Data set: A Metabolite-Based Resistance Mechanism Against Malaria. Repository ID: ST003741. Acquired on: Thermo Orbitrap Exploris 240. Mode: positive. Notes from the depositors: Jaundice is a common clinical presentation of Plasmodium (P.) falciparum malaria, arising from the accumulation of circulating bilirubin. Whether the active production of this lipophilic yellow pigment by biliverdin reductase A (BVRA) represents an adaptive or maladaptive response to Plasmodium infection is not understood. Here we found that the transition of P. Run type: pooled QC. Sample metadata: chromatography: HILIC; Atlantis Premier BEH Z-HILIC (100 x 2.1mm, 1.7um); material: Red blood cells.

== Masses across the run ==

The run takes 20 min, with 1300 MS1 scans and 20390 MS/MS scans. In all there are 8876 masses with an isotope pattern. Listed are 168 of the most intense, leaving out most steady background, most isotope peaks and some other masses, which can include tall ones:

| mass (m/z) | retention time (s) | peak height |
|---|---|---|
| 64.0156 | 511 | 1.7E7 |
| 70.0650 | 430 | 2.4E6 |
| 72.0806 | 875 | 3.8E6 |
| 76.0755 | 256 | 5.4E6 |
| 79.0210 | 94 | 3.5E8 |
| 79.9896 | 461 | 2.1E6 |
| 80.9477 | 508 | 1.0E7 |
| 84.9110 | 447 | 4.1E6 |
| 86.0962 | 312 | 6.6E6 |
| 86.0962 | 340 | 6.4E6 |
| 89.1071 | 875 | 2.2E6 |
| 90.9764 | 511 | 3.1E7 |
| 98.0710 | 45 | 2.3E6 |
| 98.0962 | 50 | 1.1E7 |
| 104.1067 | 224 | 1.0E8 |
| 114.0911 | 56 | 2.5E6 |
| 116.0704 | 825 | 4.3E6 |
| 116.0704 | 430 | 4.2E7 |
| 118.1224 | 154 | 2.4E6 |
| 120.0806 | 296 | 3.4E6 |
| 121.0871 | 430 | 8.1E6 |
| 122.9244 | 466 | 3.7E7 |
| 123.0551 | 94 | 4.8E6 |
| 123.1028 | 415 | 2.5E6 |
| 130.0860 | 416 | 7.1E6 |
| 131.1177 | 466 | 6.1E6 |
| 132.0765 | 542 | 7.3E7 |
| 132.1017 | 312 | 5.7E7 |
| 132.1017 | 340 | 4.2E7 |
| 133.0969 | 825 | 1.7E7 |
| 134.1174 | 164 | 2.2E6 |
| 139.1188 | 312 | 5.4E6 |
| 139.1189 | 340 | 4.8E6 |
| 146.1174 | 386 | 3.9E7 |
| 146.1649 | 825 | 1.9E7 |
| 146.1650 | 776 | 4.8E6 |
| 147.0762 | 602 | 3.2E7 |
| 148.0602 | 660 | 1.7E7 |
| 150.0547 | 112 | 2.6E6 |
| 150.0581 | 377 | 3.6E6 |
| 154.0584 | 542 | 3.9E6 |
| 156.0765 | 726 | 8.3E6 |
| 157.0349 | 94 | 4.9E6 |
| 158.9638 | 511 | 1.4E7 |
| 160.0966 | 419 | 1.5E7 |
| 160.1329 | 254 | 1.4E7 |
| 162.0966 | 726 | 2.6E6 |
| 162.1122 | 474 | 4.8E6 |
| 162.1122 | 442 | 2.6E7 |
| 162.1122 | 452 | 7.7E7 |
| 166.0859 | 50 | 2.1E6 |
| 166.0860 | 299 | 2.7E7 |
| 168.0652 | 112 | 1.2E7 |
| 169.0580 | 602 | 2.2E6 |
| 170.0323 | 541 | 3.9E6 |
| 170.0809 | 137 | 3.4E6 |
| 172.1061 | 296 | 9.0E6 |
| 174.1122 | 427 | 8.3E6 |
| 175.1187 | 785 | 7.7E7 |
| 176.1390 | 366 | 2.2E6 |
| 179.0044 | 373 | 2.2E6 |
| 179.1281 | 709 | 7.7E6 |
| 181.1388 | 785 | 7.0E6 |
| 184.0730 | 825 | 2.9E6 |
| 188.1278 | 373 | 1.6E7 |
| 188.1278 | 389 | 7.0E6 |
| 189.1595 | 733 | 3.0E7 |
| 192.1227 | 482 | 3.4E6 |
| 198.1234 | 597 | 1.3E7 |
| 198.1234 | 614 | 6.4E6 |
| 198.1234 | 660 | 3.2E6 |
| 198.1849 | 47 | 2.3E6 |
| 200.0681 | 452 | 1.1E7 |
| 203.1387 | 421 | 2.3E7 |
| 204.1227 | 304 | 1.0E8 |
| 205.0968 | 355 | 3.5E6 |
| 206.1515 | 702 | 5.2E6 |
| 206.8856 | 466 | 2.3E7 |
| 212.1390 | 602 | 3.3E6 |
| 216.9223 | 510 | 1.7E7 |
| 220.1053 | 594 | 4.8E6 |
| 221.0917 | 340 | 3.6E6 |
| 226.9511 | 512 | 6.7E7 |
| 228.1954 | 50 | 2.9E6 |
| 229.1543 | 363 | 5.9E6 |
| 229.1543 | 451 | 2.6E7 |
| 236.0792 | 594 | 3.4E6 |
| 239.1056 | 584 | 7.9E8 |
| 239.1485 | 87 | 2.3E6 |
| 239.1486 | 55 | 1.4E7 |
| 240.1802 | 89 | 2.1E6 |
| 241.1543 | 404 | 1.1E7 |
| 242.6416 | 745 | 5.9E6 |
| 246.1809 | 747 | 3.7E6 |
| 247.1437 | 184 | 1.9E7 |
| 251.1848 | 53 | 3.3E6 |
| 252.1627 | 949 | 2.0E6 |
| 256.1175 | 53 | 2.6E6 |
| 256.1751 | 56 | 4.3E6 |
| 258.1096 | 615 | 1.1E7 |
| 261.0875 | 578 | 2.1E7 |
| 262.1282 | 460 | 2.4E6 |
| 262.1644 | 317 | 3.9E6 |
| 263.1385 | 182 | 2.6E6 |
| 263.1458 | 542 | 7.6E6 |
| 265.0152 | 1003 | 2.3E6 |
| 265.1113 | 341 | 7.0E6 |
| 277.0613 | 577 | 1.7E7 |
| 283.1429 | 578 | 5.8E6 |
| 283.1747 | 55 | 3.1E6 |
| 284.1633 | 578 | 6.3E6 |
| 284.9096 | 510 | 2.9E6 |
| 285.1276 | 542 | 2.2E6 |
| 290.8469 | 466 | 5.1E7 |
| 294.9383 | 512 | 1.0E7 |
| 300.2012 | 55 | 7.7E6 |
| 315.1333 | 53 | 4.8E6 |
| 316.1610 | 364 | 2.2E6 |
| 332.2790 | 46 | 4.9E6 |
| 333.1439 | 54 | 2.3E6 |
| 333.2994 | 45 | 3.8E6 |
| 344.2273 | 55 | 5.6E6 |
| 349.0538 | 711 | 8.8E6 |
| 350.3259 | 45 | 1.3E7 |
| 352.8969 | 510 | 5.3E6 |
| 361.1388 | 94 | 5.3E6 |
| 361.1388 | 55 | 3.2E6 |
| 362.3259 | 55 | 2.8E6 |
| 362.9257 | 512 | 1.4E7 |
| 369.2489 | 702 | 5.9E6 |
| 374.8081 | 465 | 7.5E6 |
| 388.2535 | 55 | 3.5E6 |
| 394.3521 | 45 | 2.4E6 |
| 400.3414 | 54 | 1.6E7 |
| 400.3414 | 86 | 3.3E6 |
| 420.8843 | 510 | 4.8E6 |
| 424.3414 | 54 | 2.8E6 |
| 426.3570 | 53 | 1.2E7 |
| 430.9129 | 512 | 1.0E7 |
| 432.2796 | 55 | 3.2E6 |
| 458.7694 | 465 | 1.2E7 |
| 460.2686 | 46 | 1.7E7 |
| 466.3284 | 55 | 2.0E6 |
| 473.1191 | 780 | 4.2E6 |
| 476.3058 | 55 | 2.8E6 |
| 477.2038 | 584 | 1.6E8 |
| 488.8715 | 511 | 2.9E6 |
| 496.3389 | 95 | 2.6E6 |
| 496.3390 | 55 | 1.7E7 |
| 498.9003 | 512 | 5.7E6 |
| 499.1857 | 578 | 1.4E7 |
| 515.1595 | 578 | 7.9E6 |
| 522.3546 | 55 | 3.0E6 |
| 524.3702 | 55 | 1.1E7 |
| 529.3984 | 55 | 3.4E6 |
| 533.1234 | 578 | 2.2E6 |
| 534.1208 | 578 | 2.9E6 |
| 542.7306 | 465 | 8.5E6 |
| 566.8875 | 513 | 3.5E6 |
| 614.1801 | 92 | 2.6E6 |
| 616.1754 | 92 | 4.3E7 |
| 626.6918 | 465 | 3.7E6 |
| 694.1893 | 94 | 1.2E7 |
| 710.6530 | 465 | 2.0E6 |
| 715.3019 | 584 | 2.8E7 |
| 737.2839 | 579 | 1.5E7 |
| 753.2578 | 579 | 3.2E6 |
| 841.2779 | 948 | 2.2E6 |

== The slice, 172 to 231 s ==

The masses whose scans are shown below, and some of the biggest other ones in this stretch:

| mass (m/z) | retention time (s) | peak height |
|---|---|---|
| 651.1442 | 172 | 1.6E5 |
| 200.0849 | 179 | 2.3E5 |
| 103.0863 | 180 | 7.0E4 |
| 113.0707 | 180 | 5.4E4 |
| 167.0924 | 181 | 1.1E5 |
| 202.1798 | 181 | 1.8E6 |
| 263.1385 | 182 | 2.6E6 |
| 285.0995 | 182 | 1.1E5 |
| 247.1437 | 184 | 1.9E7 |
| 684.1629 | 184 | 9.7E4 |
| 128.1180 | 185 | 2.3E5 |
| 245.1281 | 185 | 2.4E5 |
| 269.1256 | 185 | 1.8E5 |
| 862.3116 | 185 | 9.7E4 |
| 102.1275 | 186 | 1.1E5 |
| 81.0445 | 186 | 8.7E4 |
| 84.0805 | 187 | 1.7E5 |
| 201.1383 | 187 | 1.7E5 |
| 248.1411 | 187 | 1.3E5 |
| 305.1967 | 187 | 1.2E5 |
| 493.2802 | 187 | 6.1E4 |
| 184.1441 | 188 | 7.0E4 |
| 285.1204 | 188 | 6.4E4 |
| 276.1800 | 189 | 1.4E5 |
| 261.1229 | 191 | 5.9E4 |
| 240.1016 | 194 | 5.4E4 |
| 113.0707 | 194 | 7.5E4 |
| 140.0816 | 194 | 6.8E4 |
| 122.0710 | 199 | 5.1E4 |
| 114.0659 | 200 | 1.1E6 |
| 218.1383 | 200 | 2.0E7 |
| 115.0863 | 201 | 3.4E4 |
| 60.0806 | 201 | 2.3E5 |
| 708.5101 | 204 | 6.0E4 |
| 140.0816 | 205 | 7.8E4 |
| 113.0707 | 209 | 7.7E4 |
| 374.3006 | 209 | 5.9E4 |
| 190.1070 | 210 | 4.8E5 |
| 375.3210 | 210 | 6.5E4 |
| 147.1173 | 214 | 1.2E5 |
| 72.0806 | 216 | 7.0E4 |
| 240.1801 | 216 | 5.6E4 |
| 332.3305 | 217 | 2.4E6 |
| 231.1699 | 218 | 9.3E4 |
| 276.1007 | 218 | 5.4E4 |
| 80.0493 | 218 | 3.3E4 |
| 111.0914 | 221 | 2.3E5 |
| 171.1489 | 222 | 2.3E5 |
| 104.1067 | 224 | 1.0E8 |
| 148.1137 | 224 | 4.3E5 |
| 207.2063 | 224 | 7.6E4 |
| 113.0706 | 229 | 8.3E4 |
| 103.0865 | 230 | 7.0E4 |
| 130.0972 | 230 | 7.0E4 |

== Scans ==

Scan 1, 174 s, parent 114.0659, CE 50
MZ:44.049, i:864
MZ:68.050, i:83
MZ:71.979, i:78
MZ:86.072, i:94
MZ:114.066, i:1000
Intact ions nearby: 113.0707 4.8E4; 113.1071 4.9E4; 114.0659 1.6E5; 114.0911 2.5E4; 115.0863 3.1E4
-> [M+H]+ of C4H7N3O, probably Creatinine, CN1CC(=O)NC1=N.
Peaks:
  m/z 114.066 C4H8N3O+ (precursor)
  m/z 86.072 C3H8N3+ (loss of CO)
  m/z 44.049 C2H6N+ (loss of C2H2N2O)
Ranked candidates for C4H7N3O [M+H]+:
  Creatinine, CN1CC(=O)NC1=N, p=0.85
  other, p=0.15

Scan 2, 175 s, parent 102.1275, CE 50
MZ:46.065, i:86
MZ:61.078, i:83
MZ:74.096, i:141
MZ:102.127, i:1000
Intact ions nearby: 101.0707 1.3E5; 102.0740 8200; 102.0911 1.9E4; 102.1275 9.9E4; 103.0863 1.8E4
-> Likely formula C6H15N ([M+H]+, ion C6H16N+).
Peaks:
  m/z 102.127 C6H16N+ (precursor)
  m/z 74.096 C4H12N+ (loss of C2H4)
  m/z 46.065 C2H8N+ (loss of C4H8)
Ranked candidates for C6H15N [M+H]+:
  Triethylamine, CCN(CC)CC, p=0.48
  hexylamine, CCCCCCN, p=0.07
  other, p=0.45

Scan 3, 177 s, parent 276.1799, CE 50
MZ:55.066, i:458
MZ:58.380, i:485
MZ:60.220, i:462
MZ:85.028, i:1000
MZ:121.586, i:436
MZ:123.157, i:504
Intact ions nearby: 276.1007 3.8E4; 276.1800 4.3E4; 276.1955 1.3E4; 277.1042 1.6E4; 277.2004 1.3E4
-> Composition C13H26NO5+; not identified further. This scan alone may not settle the call. Much of the strong signal is not assigned to this ion. The spectrum may be mixed.

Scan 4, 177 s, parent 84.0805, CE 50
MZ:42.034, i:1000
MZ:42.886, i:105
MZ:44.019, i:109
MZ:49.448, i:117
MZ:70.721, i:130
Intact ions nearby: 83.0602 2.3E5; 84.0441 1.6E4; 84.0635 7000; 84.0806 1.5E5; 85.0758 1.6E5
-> Composition C5H10N+; not identified further. Possibly formed in the source.
Peaks:
  m/z 42.034 C2H4N+ (loss of C3H6)

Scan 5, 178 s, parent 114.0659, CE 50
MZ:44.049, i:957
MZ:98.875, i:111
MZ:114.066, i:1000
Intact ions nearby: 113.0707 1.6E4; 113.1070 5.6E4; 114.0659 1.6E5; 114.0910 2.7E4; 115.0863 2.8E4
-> [M+H]+ of C4H7N3O, probably Creatinine, CN1CC(=O)NC1=N. This scan alone may not settle the call.
Peaks:
  m/z 114.066 C4H8N3O+ (precursor)
  m/z 44.049 C2H6N+ (loss of C2H2N2O)
Ranked candidates for C4H7N3O [M+H]+:
  Creatinine, CN1CC(=O)NC1=N, p=0.74
  other, p=0.26

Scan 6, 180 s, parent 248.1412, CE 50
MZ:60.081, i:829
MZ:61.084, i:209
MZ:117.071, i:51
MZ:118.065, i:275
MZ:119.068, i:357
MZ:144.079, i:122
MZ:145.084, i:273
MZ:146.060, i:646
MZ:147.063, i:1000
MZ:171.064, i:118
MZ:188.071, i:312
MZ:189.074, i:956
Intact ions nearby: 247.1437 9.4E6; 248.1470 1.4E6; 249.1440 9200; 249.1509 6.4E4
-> Fragments with one fitting formula: 118.065 C8H8N+, 60.081 C3H10N+. Formula: undetermined. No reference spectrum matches. The spectrum may be mixed.

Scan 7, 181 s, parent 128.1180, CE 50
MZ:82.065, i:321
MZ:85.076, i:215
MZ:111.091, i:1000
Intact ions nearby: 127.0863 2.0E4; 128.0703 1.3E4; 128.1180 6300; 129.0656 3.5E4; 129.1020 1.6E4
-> Likely formula C6H13N3 ([M+H]+, ion C6H14N3+).
Peaks:
  m/z 111.091 C6H11N2+ (loss of NH3)
  m/z 85.076 C4H9N2+ (loss of C2H5N)
  m/z 82.065 C5H8N+ (loss of CH6N2)

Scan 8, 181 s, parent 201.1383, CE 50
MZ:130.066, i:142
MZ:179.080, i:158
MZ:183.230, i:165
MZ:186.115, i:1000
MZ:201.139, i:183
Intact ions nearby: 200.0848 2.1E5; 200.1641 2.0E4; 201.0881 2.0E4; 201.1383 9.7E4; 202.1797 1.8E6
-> Likely formula C13H16N2 ([M+H]+, ion C13H17N2+).
Peaks:
  m/z 201.139 C13H17N2+ (precursor)
  m/z 186.115 C12H14N2+•
  m/z 130.066 C9H8N+ (loss of C4H9N)
Ranked candidates for C13H18N2O [M+H-H2O]+:
  5-MeO-DMT, COc1ccc2[nH]cc(CCN(C)C)c2c1, p=0.15
  other, p=0.85

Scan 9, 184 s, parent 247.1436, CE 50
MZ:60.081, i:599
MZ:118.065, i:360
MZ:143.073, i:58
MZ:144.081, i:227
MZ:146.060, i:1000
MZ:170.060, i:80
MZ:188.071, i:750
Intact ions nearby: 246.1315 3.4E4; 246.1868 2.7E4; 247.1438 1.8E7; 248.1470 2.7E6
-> [M+H]+, C14H18N2O2, C[N+](C)(C)C(Cc1c[nH]c2ccccc12)C(=O)[O-], Hypaphorine [level 2].
Peaks:
  m/z 188.071 C11H10NO2+ (loss of C3H9N)
  m/z 170.060 C11H8NO+
  m/z 146.060 C9H8NO+ (loss of C5H11NO)
  m/z 144.081 C10H10N+ (loss of C4H9NO2)
  m/z 118.065 C8H8N+ from *c1c[nH]c2ccccc12
  m/z 60.081 C3H10N+ protonated trimethylamine

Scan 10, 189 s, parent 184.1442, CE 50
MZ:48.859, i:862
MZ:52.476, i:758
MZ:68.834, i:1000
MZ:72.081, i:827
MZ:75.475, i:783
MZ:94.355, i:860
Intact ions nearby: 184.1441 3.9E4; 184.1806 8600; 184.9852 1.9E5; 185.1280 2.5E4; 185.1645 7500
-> Tentative composition C9H18N3O+. This scan alone may not settle the call. Much of the strong signal is not assigned to this ion.

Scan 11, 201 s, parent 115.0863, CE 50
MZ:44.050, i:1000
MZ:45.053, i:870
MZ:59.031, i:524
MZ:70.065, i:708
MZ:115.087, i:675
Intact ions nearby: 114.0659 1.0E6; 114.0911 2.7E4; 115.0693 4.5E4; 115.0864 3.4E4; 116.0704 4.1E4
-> Likely formula C5H10N2O ([M+H]+, ion C5H11N2O+). The spectrum may be mixed.
Peaks:
  m/z 115.087 C5H11N2O+ (precursor)
  m/z 70.065 C4H8N+ (loss of CH3NO)
  m/z 44.050 C2H6N+ (loss of C3H5NO)
Ranked candidates for C5H10N2O [M+H]+:
  prolinamide, NC(=O)C1CCCN1, p=0.35
  3-aminopiperidin-2-one, NC1CCCNC1=O, p=0.05
  3-methylazetidine-2-carboxamide, CC1CNC1C(N)=O, p=0.04
  other, p=0.56

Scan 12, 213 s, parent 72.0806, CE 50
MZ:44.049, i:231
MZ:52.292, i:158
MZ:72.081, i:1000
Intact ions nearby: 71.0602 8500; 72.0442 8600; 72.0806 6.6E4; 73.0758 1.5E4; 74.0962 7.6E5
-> Likely formula C4H9N ([M+H]+, ion C4H10N+). This scan alone may not settle the call.
Peaks:
  m/z 72.081 C4H10N+ (precursor)
  m/z 44.049 C2H6N+ (loss of C2H4)
Ranked candidates for C4H9N [M+H]+:
  Pyrrolidine, C1CCNC1, p=0.35
  3-Buten-1-amine, C=CCCN, p=0.04
  Cyclobutylamine, NC1CCC1, p=0.03
  other, p=0.58

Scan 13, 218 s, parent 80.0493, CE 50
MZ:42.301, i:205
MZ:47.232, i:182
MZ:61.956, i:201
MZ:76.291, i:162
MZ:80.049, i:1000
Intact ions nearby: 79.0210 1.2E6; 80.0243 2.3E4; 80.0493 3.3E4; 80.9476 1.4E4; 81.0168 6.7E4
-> Composition C5H6N+; not identified further. Possibly formed in the source.

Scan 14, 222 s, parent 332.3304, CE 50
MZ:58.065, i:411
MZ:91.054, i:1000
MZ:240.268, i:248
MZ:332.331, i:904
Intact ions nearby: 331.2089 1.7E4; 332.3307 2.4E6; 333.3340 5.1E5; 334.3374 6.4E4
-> Benzyl-dimethyl-tetradecylammonium, CCCCCCCCCCCCCC[N+](C)(C)Cc1ccccc1 or a close isomer (C23H42N, [M]+). Likely class: Benzene and substituted derivatives.
Peaks:
  m/z 332.331 C23H42N+ (precursor)
  m/z 240.268 C16H34N+ (loss of C7H8)
  m/z 91.054 C7H7+
  m/z 58.065 C3H8N+

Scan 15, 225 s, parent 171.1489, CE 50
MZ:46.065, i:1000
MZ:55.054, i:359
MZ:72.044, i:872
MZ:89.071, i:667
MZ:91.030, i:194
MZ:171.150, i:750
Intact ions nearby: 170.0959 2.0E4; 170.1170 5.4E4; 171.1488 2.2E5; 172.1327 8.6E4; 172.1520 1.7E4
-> Best structure, with high confidence: 3-Cyclohexyl-1,1-dimethylurea, CN(C)C(=O)NC1CCCCC1 (C9H18N2O, [M+H]+).
Peaks:
  m/z 171.150 C9H19N2O+ (precursor)
  m/z 89.071 C3H9N2O+ (loss of C6H10)
  m/z 72.044 C3H6NO+ (loss of C6H13N)
  m/z 55.054 C4H7+ (loss of C5H12N2O)
  m/z 46.065 C2H8N+ (loss of C7H11NO)
Ranked candidates for C9H18N2O [M+H]+:
  3-Cyclohexyl-1,1-dimethylurea, CN(C)C(=O)NC1CCCCC1, p=0.91
  other, p=0.09

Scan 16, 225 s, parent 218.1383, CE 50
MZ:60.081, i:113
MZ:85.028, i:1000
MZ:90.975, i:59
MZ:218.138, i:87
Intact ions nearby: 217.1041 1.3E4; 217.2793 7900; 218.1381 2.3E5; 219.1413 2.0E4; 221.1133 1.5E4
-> Composition C10H20NO4+; not identified further.
Peaks:
  m/z 218.138 C10H20NO4+ (precursor)
  m/z 85.028 C4H5O2+ (loss of C6H15NO2)
  m/z 60.081 C3H10N+ (loss of C7H10O4)

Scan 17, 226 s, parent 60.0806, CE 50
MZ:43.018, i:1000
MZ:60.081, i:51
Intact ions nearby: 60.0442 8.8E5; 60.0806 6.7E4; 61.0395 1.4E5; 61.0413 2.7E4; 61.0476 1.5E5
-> Comes out with scan 16, whose fragments include this mass, so it may be a piece formed before the scan. Going by this scan only: Tentative composition C3H10N+. Possibly formed in the source. The spectrum may be mixed.

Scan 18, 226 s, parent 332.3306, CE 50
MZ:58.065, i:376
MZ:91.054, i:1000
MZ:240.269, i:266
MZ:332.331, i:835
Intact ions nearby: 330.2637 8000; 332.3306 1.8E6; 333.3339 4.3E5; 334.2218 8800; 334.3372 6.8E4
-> Benzyl-dimethyl-tetradecylammonium, CCCCCCCCCCCCCC[N+](C)(C)Cc1ccccc1 or a close isomer (C23H42N, [M]+).
Peaks:
  m/z 332.331 C23H42N+ (precursor)
  m/z 240.269 C16H34N+ (loss of C7H8)
  m/z 91.054 C7H7+
  m/z 58.065 C3H8N+

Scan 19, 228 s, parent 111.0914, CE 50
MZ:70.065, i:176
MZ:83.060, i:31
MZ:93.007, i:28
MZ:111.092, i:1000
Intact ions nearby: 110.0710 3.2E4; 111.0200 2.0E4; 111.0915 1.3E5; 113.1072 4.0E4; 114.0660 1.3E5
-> Composition C6H11N2+; not identified further.
Peaks:
  m/z 111.092 C6H11N2+ (precursor)
  m/z 83.060 C4H7N2+ (loss of C2H4)
  m/z 70.065 C4H8N+ (loss of C2H3N)

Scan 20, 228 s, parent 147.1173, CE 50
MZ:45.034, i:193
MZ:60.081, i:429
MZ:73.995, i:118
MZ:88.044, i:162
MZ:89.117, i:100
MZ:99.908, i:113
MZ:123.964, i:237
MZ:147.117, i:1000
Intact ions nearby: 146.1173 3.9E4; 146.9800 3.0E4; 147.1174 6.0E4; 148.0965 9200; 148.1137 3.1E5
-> Neutral losses: C3H9N to 88.044. Formula: undetermined. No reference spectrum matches.

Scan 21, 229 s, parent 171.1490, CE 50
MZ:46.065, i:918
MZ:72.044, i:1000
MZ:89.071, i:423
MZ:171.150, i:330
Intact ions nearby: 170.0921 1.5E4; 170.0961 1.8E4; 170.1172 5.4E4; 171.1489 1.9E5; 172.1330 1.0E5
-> Likely formula C9H18N2O ([M+H]+, ion C9H19N2O+). Likely class: Organic carbonic acids and derivatives.
Peaks:
  m/z 171.150 C9H19N2O+ (precursor)
  m/z 89.071 C3H9N2O+ (loss of C6H10)
  m/z 72.044 C3H6NO+ (loss of C6H13N)
  m/z 46.065 C2H8N+ (loss of C7H11NO)
Ranked candidates for C9H18N2O [M+H]+:
  3-Cyclohexyl-1,1-dimethylurea, CN(C)C(=O)NC1CCCCC1, p=0.16
  other, p=0.84

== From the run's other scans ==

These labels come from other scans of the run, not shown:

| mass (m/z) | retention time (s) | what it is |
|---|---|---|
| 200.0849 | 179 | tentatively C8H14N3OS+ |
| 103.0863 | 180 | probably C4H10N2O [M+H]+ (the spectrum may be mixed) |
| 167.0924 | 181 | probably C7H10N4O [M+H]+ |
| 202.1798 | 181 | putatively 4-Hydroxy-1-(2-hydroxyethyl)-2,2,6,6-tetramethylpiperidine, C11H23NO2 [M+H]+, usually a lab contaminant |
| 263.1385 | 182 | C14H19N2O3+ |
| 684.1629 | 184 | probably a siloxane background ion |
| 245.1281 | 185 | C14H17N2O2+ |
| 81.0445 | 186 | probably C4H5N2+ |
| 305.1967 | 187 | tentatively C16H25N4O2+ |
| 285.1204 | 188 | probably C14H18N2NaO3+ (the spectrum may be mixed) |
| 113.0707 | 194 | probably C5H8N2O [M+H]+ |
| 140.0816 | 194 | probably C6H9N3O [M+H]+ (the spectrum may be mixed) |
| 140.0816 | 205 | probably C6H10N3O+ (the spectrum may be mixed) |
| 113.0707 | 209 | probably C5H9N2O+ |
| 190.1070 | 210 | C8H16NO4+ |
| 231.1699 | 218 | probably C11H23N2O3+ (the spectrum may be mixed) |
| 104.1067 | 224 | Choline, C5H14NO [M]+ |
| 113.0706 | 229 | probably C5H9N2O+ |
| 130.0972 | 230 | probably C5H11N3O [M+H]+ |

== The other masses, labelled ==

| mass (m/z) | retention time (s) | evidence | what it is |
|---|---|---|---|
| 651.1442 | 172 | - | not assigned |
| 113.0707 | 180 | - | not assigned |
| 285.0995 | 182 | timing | probably [M+K]+ of the molecule that gives 247.1437 (putatively Hypaphorine) |
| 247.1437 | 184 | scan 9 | putatively Hypaphorine, C14H18N2O2 [M+H]+ |
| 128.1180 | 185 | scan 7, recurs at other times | probably C6H13N3 [M+H]+ (perhaps background, or a peak's tail) |
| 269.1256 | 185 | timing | probably [M+Na]+ of the molecule that gives 247.1437 (putatively Hypaphorine) |
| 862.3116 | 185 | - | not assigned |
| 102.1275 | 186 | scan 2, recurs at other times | probably C6H15N [M+H]+ (perhaps background, or a peak's tail) |
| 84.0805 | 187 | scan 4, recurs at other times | C5H10N+ (perhaps background, or a peak's tail) |
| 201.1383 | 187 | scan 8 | probably C13H16N2 [M+H]+ |
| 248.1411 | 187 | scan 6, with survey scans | probably an isotope peak of 247.1437 |
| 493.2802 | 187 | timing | probably [2M+H]+ of the molecule that gives 247.1437 (putatively Hypaphorine) |
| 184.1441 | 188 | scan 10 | tentatively C9H18N3O+ (the spectrum may be mixed) |
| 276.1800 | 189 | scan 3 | probably C13H26NO5+ (the spectrum may be mixed) |
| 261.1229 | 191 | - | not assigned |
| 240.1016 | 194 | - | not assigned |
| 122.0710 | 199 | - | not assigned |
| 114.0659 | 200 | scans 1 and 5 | likely Creatinine, C4H7N3O [M+H]+ |
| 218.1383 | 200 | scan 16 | C10H20NO4+ |
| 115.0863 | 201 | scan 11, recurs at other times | probably C5H10N2O [M+H]+ (the spectrum may be mixed) (perhaps background, or a peak's tail) |
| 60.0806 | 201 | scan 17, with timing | C3H10N+, probably an in-source fragment of the molecule that gives 218.1383 (C10H20NO4+) |
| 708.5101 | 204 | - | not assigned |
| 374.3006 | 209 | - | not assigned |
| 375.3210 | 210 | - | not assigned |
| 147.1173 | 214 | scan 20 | not assigned |
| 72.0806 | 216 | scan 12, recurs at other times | probably C4H9N [M+H]+ (perhaps background, or a peak's tail) |
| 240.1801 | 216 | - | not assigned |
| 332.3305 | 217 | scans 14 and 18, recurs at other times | Benzyl-dimethyl-tetradecylammonium or an isomer, C23H42N [M]+, usually a lab contaminant (perhaps background, or a peak's tail) |
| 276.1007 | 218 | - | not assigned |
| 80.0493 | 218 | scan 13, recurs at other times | probably C5H6N+ (perhaps background, or a peak's tail) |
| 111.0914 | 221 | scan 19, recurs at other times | C6H11N2+ (perhaps background, or a peak's tail) |
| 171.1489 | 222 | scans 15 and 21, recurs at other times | 3-Cyclohexyl-1,1-dimethylurea, C9H18N2O [M+H]+ (perhaps background, or a peak's tail) |
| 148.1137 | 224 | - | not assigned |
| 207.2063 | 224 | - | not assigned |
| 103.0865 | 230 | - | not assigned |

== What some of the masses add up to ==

- At 184 s, 4 masses probably come from one molecule, putatively Hypaphorine (C14H18N2O2): 247.1437 [M+H]+, 269.1256 [M+Na]+, 285.0995 [M+K]+ and 493.2802 [2M+H]+.